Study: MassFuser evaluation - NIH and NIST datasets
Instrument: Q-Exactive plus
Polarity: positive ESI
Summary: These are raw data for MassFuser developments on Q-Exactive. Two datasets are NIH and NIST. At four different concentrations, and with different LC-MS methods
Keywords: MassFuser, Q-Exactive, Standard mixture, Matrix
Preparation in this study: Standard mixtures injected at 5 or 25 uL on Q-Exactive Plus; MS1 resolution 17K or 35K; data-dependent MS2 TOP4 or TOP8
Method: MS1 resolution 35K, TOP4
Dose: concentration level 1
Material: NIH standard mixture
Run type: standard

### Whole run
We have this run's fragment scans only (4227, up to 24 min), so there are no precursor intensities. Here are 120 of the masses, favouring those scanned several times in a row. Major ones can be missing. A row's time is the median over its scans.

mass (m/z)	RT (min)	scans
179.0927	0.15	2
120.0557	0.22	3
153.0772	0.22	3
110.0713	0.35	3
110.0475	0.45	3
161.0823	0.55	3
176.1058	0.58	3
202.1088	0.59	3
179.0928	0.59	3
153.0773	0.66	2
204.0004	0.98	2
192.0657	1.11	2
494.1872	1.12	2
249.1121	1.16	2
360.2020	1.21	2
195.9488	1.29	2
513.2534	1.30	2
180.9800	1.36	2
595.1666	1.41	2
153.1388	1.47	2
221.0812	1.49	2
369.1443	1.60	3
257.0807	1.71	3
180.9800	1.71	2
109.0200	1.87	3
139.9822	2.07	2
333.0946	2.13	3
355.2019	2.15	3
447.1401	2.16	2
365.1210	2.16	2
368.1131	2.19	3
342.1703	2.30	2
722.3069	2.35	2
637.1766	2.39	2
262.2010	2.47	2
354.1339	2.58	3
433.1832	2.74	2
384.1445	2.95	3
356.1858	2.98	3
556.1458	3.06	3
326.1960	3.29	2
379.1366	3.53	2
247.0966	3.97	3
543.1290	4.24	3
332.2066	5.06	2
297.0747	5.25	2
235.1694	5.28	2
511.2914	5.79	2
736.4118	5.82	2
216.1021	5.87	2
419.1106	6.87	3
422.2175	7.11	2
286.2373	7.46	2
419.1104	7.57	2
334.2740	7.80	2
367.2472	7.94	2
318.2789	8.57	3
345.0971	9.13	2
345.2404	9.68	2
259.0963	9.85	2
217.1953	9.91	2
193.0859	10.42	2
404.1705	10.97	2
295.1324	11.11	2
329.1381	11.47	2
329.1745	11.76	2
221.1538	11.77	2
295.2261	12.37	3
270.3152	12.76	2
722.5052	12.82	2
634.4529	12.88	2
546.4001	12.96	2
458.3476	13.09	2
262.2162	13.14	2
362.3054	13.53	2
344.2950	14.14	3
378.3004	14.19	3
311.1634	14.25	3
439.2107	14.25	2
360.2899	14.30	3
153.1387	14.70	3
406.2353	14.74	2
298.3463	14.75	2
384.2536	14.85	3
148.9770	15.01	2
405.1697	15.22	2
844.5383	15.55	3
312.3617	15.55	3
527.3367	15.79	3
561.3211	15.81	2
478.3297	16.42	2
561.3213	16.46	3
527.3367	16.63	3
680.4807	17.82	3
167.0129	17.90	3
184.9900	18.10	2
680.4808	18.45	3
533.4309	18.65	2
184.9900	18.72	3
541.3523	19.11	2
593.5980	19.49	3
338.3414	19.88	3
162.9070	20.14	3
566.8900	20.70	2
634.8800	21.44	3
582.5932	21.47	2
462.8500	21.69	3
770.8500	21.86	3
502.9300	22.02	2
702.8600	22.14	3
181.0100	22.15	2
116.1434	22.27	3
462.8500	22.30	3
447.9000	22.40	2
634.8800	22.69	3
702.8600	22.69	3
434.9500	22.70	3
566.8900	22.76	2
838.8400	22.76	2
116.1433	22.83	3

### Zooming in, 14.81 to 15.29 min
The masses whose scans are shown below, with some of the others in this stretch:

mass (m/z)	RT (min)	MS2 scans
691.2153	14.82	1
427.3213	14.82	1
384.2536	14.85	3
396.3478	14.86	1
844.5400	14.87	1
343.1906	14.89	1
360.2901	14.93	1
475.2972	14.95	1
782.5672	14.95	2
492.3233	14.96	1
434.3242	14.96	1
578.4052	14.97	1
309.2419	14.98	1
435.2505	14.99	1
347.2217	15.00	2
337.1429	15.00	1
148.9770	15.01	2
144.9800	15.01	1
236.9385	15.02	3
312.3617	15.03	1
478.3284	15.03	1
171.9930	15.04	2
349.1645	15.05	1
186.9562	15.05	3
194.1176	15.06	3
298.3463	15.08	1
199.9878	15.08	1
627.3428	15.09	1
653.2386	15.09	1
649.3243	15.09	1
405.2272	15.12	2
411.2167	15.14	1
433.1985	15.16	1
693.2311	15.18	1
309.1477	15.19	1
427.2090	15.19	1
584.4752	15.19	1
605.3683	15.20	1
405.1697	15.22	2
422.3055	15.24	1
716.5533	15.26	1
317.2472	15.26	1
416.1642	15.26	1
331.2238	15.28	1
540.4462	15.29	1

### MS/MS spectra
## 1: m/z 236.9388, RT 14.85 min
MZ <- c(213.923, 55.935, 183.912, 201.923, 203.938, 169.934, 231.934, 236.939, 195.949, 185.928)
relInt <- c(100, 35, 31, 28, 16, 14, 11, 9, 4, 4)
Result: Reads as inorganic or metal-containing ion.

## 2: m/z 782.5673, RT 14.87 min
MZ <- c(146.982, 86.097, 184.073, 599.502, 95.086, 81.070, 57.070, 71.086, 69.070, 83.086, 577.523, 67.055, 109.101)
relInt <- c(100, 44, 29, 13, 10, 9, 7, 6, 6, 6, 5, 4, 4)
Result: Lipid PC 34:1 (C42H82NO8P, [M+Na]+); chains and positions are not fixed.
Peaks:
  57.070 C4H9+
  67.055 C5H7+
  69.070 C5H9+
  71.086 C5H11+
  81.070 C6H9+
  83.086 C6H11+
  86.097 C5H12N+
  95.086 C7H11+
  109.101 C8H13+
  146.982 C2H5NaO4P+

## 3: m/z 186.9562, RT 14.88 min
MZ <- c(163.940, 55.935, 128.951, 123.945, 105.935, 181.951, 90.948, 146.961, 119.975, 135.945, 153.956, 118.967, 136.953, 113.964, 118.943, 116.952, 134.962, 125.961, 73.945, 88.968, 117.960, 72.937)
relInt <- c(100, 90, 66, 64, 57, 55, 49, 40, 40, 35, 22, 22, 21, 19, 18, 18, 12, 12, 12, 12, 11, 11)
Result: Reads as inorganic or metal-containing ion.

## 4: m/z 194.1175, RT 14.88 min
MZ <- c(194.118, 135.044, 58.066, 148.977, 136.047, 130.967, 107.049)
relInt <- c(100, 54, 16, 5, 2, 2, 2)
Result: Tentatively (4-carboxyphenyl)methyl-trimethylazanium, C[N+](C)(C)Cc1ccc(C(=O)O)cc1 (C11H16NO2, [M]+).
Candidates for C11H16NO2 [M]+, with the chance of each:
  0.57 (4-carboxyphenyl)methyl-trimethylazanium, C[N+](C)(C)Cc1ccc(C(=O)O)cc1
  0.06 (3-carboxyphenyl)methyl-trimethylazanium, C[N+](C)(C)Cc1cccc(C(=O)O)c1
  0.37 something else
Peaks:
  58.066 C3H8N+ (loss of C8H8O2)
  107.049 C7H7O+ (loss of C4H9NO)
  135.044 C8H7O2+ (loss of C3H9N)
  194.118 precursor

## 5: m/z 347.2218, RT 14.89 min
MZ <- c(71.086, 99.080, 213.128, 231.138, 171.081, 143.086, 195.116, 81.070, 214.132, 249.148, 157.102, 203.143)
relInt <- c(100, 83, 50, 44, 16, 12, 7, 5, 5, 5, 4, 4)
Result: Composition C21H31O4+; not identified further.
Peaks:
  71.086 C5H11+
  81.070 C6H9+
  99.080 C6H11O+
  143.086 C11H11+
  157.102 C12H13+ (loss of C9H18O4)
  171.081 C12H11O+ (loss of C9H20O3)
  203.143 C14H19O+ (loss of C7H12O3)
  213.128 C15H17O+ (loss of C6H14O3)
  231.138 C15H19O2+ (loss of C6H12O2)
  249.148 C15H21O3+ (loss of C6H10O)

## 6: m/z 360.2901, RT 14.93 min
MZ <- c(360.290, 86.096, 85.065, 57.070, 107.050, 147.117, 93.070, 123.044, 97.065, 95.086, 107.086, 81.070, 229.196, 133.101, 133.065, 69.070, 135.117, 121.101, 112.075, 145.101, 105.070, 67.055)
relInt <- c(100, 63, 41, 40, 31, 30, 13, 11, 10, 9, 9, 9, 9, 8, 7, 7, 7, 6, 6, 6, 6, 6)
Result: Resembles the [M+H-H2O]+ spectrum of FA 20:3;O2 amide of piperidine (m/z 388.3210); the precursor differs by -C2H4. That gives C23H38NO2+. Treat the relationship as a lead only.
Peaks:
  57.070 C4H9+
  67.055 C5H7+
  69.070 C5H9+
  81.070 C6H9+
  85.065 C5H9O+
  86.096 C5H12N+
  93.070 C7H9+
  95.086 C7H11+
  97.065 C6H9O+
  105.070 C8H9+
  107.050 C7H7O+
  107.086 C8H11+
  112.075 C6H10NO+
  121.101 C9H13+
  133.065 C9H9O+
  133.101 C10H13+
  135.117 C10H15+
  145.101 C11H13+
  147.117 C11H15+
  360.290 precursor

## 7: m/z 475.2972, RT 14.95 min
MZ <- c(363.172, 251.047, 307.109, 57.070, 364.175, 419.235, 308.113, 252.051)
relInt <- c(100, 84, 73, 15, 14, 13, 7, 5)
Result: Ion C28H44O4P+, likely [M+H]+ of C28H43O4P; structure open. Class: Organic phosphoric acids and derivatives.
Peaks:
  57.070 C4H9+
  251.047 C12H12O4P+
  307.109 C16H20O4P+ (loss of C12H24)
  363.172 C20H28O4P+ (loss of C8H16)
  419.235 C24H36O4P+ (loss of C4H8)

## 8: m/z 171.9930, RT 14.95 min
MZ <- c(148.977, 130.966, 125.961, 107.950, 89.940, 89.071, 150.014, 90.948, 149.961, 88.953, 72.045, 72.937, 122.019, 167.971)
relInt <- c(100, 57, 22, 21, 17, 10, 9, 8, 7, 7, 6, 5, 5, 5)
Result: Reads as inorganic or metal-containing ion.

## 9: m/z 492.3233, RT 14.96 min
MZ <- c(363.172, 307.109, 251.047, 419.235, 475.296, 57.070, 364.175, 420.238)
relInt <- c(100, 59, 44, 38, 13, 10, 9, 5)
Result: Elutes with scan 7, and the two masses fit one molecule, C28H43O4P, as [M+H]+ there and [M+NH4]+ here. Tentatively bis(2,4-ditert-butylphenyl) hydrogen phosphate, CC(C)(C)c1ccc(OP(=O)(O)Oc2ccc(C(C)(C)C)cc2C(C)(C)C)c(C(C)(C)C)c1 (C28H43O4P, [M+NH4]+). Class: Organic phosphoric acids and derivatives.
Candidates for C28H43O4P [M+NH4]+, with the chance of each:
  0.64 bis(2,4-ditert-butylphenyl) hydrogen phosphate, CC(C)(C)c1ccc(OP(=O)(O)Oc2ccc(C(C)(C)C)cc2C(C)(C)C)c(C(C)(C)C)c1
  0.04 bis(2,6-ditert-butylphenyl) hydrogen phosphate, CC(C)(C)c1cccc(C(C)(C)C)c1OP(=O)(O)Oc1c(C(C)(C)C)cccc1C(C)(C)C
  0.03 bis(3,5-ditert-butylphenyl) hydrogen phosphate, CC(C)(C)c1cc(OP(=O)(O)Oc2cc(C(C)(C)C)cc(C(C)(C)C)c2)cc(C(C)(C)C)c1
  0.29 something else
Peaks:
  57.070 C4H9+
  251.047 C12H12O4P+
  307.109 C16H20O4P+ (loss of C12H27N)
  363.172 C20H28O4P+ (loss of C8H19N)
  419.235 C24H36O4P+ (loss of C4H11N)
  475.296 C28H44O4P+ (loss of NH3)

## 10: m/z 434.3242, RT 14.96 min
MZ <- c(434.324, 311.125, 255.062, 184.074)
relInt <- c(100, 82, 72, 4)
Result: Ion formula probably C24H45NNaO4+. Another ion of the same compound would help confirm this. Some main peaks are unassigned, so the spectrum may be mixed.

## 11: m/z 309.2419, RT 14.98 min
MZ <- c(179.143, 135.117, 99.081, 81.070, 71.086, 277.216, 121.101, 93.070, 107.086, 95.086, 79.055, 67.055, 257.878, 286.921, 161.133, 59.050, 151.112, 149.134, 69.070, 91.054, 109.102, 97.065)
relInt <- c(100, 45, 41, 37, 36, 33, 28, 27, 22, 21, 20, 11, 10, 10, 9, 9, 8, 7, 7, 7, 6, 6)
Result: Tentatively the lipid FA 18:3;O methyl ester (C19H32O3, [M+H]+).
Peaks:
  59.050 C3H7O+
  67.055 C5H7+
  69.070 C5H9+
  71.086 C5H11+
  79.055 C6H7+
  81.070 C6H9+
  91.054 C7H7+
  93.070 C7H9+
  95.086 C7H11+
  97.065 C6H9O+
  99.081 C6H11O+
  107.086 C8H11+
  109.102 C8H13+
  121.101 C9H13+ (loss of C10H20O3)
  135.117 C10H15+ (loss of C9H18O3)
  151.112 C10H15O+ (loss of C9H18O2)
  161.133 C12H17+ (loss of C7H16O3)
  179.143 C12H19O+ (loss of C7H14O2)
  277.216 C18H29O2+ (loss of CH4O)

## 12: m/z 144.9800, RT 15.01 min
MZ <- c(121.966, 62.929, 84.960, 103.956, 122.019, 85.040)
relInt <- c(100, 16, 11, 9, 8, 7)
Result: Reads as inorganic or metal-containing ion.

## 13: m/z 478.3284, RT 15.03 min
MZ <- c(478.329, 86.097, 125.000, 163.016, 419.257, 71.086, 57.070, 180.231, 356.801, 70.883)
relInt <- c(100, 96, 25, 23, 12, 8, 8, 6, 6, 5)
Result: Likely the lipid LPC 16:0 (C24H50NO7P, [M+H-H2O]+).
Peaks:
  57.070 C4H9+
  71.086 C5H11+
  86.097 C5H12N+
  125.000 C2H6O4P+
  163.016 C5H8O4P+
  419.257 C21H40O6P+ (loss of C3H9N)
  478.329 precursor

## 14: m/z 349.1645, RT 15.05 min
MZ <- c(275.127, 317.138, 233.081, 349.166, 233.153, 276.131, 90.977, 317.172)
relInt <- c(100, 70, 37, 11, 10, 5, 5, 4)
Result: Composition C19H25O6+; not identified further. May be an in-source fragment.
Peaks:
  233.081 C13H13O4+ (loss of C6H12O2)
  233.153 C15H21O2+ (loss of C4H4O4)
  275.127 C16H19O4+ (loss of C3H6O2)
  317.138 C18H21O5+ (loss of CH4O)
  349.166 precursor

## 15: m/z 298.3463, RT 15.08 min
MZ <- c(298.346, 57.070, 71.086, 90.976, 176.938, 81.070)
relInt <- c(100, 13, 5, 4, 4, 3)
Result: Composition C20H44N+; not identified further. Class: Organonitrogen compounds.
Peaks:
  57.070 C4H9+
  71.086 C5H11+
  298.346 precursor

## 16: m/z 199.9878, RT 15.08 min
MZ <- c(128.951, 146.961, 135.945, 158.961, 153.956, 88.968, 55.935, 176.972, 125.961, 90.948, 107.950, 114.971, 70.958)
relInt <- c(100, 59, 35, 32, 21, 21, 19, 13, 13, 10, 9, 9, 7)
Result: Reads as inorganic or metal-containing ion.

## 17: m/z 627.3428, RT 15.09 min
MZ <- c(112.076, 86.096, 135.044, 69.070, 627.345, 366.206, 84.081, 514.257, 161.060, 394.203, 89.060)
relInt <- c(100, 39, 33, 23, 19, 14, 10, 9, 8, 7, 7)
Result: Ion C38H47N2O6+, likely [M+H]+ of C38H46N2O6; structure open. Class: Benzodioxoles.
Peaks:
  69.070 C5H9+
  84.081 C5H10N+
  86.096 C5H12N+
  112.076 C6H10NO+
  135.044 C8H7O2+
  161.060 C10H9O2+
  366.206 C23H28NO3+
  394.203 C24H28NO4+
  514.257 C32H36NO5+ (loss of C6H11NO)
  627.345 precursor

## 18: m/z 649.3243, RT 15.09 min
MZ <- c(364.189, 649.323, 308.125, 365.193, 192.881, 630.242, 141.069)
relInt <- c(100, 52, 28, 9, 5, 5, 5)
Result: Comes out with scan 17, and together they fit one molecule, C38H46N2O6, as [M+H]+ there and [M+Na]+ here. So this ion is probably C38H46N2NaO6+.
Peaks:
  308.125 C17H19NNaO3+
  364.189 C21H27NNaO3+
  649.323 precursor

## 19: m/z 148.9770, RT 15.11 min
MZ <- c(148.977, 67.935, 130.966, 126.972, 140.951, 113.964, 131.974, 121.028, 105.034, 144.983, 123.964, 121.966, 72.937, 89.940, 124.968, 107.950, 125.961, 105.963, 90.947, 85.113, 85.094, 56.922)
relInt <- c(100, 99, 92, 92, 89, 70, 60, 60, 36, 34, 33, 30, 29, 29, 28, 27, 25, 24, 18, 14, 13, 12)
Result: Reads as inorganic or metal-containing ion.

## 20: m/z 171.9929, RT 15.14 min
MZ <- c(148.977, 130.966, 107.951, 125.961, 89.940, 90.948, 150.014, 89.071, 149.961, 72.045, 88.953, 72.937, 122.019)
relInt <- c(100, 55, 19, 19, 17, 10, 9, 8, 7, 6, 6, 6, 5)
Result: Reads as inorganic or metal-containing ion.

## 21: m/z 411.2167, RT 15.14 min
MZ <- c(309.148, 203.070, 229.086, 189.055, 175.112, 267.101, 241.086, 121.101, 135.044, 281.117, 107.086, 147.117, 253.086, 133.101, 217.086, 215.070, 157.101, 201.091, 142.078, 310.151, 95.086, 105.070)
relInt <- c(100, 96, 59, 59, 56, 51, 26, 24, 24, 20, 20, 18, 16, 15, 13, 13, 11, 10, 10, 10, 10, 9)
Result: Ion formula probably C25H31O5+.
Peaks:
  95.086 C7H11+
  105.070 C8H9+
  107.086 C8H11+
  121.101 C9H13+
  133.101 C10H13+
  135.044 C8H7O2+
  142.078 C11H10+•
  147.117 C11H15+
  157.101 C12H13+
  175.112 C12H15O+
  189.055 C11H9O3+
  201.091 C13H13O2+
  203.070 C12H11O3+
  215.070 C13H11O3+ (loss of C12H20O2)
  217.086 C13H13O3+ (loss of C12H18O2)
  229.086 C14H13O3+ (loss of C11H18O2)
  241.086 C15H13O3+ (loss of C10H18O2)
  253.086 C16H13O3+ (loss of C9H18O2)
  267.101 C17H15O3+ (loss of C8H16O2)
  281.117 C18H17O3+ (loss of C7H14O2)
  309.148 C20H21O3+ (loss of C5H10O2)

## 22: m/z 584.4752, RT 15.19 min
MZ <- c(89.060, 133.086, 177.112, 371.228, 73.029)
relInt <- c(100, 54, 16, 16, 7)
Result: Tentatively CCCCCCCCCCCCCCOCCOCCOCCOCCOCCOCCOCCOCCO or a related isomer (C30H62O9, [M+NH4]+). Class: Organooxygen compounds.
Peaks:
  73.029 C3H5O2+
  89.060 C4H9O2+
  133.086 C6H13O3+
  177.112 C8H17O4+
  371.228 C16H35O9+

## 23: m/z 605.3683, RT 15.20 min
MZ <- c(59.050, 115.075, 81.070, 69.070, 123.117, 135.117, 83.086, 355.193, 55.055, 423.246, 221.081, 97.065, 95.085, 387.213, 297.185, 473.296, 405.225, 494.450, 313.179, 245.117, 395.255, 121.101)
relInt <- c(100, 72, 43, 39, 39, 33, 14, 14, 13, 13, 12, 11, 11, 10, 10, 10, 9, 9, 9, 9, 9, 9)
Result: Composition C34H53O9+; not identified further.
Peaks:
  55.055 C4H7+
  59.050 C3H7O+
  69.070 C5H9+
  81.070 C6H9+
  83.086 C6H11+
  95.085 C7H11+
  97.065 C6H9O+
  115.075 C6H11O2+
  121.101 C9H13+
  123.117 C9H15+
  135.117 C10H15+
  221.081 C12H13O4+
  245.117 C15H17O3+
  297.185 C20H25O2+
  313.179 C20H25O3+

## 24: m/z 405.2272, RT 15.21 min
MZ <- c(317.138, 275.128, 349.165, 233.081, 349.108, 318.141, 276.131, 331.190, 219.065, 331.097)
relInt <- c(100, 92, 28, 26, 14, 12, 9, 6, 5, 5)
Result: Ion C23H33O6+, likely [M+H]+ of C23H32O6; structure open. Class: Benzopyrans.
Candidates for C23H32O6 [M+H]+, with the chance of each:
  0.16 CCCC(CC(=O)OC)c1c(O)c(CC=C(C)C)c(O)c2c1OC(C)C(C)C2=O
  0.08 CCCC(CC(=O)OC)c1c2c(c(O)c3c1OC(C)C(C)C3=O)CCC(C)(C)O2
  0.76 something else
Peaks:
  219.065 C12H11O4+ (loss of C11H22O2)
  233.081 C13H13O4+ (loss of C10H20O2)
  275.128 C16H19O4+ (loss of C7H14O2)
  317.138 C18H21O5+ (loss of C5H12O)
  331.190 C20H27O4+ (loss of C3H6O2)
  349.165 C19H25O6+ (loss of C4H8)

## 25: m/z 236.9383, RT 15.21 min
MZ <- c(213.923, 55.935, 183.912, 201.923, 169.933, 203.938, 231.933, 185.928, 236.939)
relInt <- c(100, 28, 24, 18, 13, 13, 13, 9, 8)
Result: Reads as inorganic or metal-containing ion.

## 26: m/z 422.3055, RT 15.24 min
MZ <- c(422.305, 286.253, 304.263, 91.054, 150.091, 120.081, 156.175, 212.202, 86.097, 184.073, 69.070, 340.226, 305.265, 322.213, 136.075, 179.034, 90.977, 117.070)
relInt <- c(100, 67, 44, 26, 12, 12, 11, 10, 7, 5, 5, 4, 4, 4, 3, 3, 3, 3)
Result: Composition C28H40NO2+; not identified further.
Peaks:
  69.070 C5H9+
  86.097 C5H12N+
  91.054 C7H7+
  117.070 C9H9+
  120.081 C8H10N+
  136.075 C8H10NO+
  150.091 C9H12NO+
  156.175 C10H22N+
  212.202 C13H26NO+
  286.253 C20H32N+ (loss of C8H8O2)
  304.263 C20H34NO+ (loss of C8H6O)
  422.305 precursor

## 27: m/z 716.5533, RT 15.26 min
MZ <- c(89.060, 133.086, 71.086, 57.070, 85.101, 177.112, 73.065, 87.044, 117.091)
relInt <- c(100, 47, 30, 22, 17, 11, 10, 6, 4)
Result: Tentatively CCCCCCCCCCCCCCOCCOCCOCCOCCOCCOCCOCCOCCOCCOCCOCCO or a related isomer (C36H74O12, [M+NH4]+). Class: Organooxygen compounds.
Peaks:
  57.070 C4H9+
  71.086 C5H11+
  73.065 C4H9O+
  85.101 C6H13+
  87.044 C4H7O2+
  89.060 C4H9O2+
  117.091 C6H13O2+
  133.086 C6H13O3+
  177.112 C8H17O4+

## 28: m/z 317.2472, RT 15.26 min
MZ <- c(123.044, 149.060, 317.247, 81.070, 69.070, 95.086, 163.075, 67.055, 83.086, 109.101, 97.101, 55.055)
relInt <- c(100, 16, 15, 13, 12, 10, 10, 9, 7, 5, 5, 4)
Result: Composition C21H33O2+; not identified further.
Peaks:
  55.055 C4H7+
  67.055 C5H7+
  69.070 C5H9+
  81.070 C6H9+
  83.086 C6H11+
  95.086 C7H11+
  97.101 C7H13+
  109.101 C8H13+
  123.044 C7H7O2+ (loss of C14H26)
  149.060 C9H9O2+ (loss of C12H24)
  163.075 C10H11O2+ (loss of C11H22)
  317.247 precursor

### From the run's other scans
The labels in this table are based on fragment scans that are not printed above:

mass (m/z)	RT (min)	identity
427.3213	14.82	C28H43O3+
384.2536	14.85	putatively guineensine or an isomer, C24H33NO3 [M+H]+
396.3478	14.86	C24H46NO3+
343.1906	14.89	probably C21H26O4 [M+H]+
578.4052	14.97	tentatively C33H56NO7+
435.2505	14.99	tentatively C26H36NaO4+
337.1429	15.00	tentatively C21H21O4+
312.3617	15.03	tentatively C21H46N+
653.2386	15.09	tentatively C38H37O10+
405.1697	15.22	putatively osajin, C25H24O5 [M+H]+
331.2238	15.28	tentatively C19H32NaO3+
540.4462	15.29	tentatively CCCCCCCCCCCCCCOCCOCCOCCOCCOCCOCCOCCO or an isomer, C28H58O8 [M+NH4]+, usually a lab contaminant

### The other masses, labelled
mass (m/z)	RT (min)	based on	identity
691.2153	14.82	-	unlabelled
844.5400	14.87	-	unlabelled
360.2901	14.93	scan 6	C23H38NO2+
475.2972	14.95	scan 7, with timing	probably [M+H]+ of the molecule that gives 492.3233 (C28H43O4P), usually a lab contaminant
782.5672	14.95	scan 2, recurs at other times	PC 34:1, C42H82NO8P [M+Na]+ (perhaps background, or a peak's tail)
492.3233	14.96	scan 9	tentatively bis(2,4-ditert-butylphenyl) hydrogen phosphate, C28H43O4P [M+NH4]+, usually a lab contaminant
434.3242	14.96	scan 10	tentatively C24H45NNaO4+ (the spectrum may be mixed)
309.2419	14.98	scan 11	tentatively FA 18:3;O methyl ester, C19H32O3 [M+H]+
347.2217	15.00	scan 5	C21H31O4+
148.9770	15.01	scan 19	probably an inorganic or metal-containing ion
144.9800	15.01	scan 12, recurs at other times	probably an inorganic or metal-containing ion (perhaps background, or a peak's tail)
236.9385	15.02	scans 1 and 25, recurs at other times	probably an inorganic or metal-containing ion (perhaps background, or a peak's tail)
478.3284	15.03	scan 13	likely LPC 16:0, C24H50NO7P [M+H-H2O]+
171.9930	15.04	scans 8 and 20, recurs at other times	probably an inorganic or metal-containing ion (perhaps background, or a peak's tail)
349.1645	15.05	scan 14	C19H25O6+
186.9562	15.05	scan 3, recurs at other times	probably an inorganic or metal-containing ion (perhaps background, or a peak's tail)
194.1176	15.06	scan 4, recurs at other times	tentatively (4-carboxyphenyl)methyl-trimethylazanium, C11H16NO2 [M]+, usually a lab contaminant (perhaps background, or a peak's tail)
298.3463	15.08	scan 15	C20H44N+
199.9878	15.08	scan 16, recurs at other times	probably an inorganic or metal-containing ion (perhaps background, or a peak's tail)
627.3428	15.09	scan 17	probably C38H46N2O6 [M+H]+
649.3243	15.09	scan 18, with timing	probably [M+Na]+ of the molecule that gives 627.3428 (C38H46N2O6)
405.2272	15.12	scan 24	probably C23H32O6 [M+H]+
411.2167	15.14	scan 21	tentatively C25H31O5+
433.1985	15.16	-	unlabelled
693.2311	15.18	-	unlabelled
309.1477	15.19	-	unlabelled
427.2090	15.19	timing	probably [M+Na]+ of the molecule that gives 405.2272 (C23H32O6)
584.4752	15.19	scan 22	tentatively CCCCCCCCCCCCCCOCCOCCOCCOCCOCCOCCOCCOCCO or an isomer, C30H62O9 [M+NH4]+, usually a lab contaminant
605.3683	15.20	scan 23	C34H53O9+
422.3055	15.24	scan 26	C28H40NO2+
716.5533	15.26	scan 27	tentatively CCCCCCCCCCCCCCOCCOCCOCCOCCOCCOCCOCCOCCOCCOCCOCCO or an isomer, C36H74O12 [M+NH4]+, usually a lab contaminant
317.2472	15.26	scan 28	C21H33O2+
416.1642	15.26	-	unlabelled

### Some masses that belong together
- At 14.96 min, 2 masses probably come from one molecule, tentatively bis(2,4-ditert-butylphenyl) hydrogen phosphate (C28H43O4P), usually a lab contaminant: 492.3233 [M+NH4]+ and 475.2972 [M+H]+.
- At 15.09 min, 2 masses probably come from one molecule, C38H46N2O6: 627.3428 [M+H]+ and 649.3243 [M+Na]+.
- At 15.12 min, 2 masses probably come from one molecule, C23H32O6: 405.2272 [M+H]+ and 427.2090 [M+Na]+.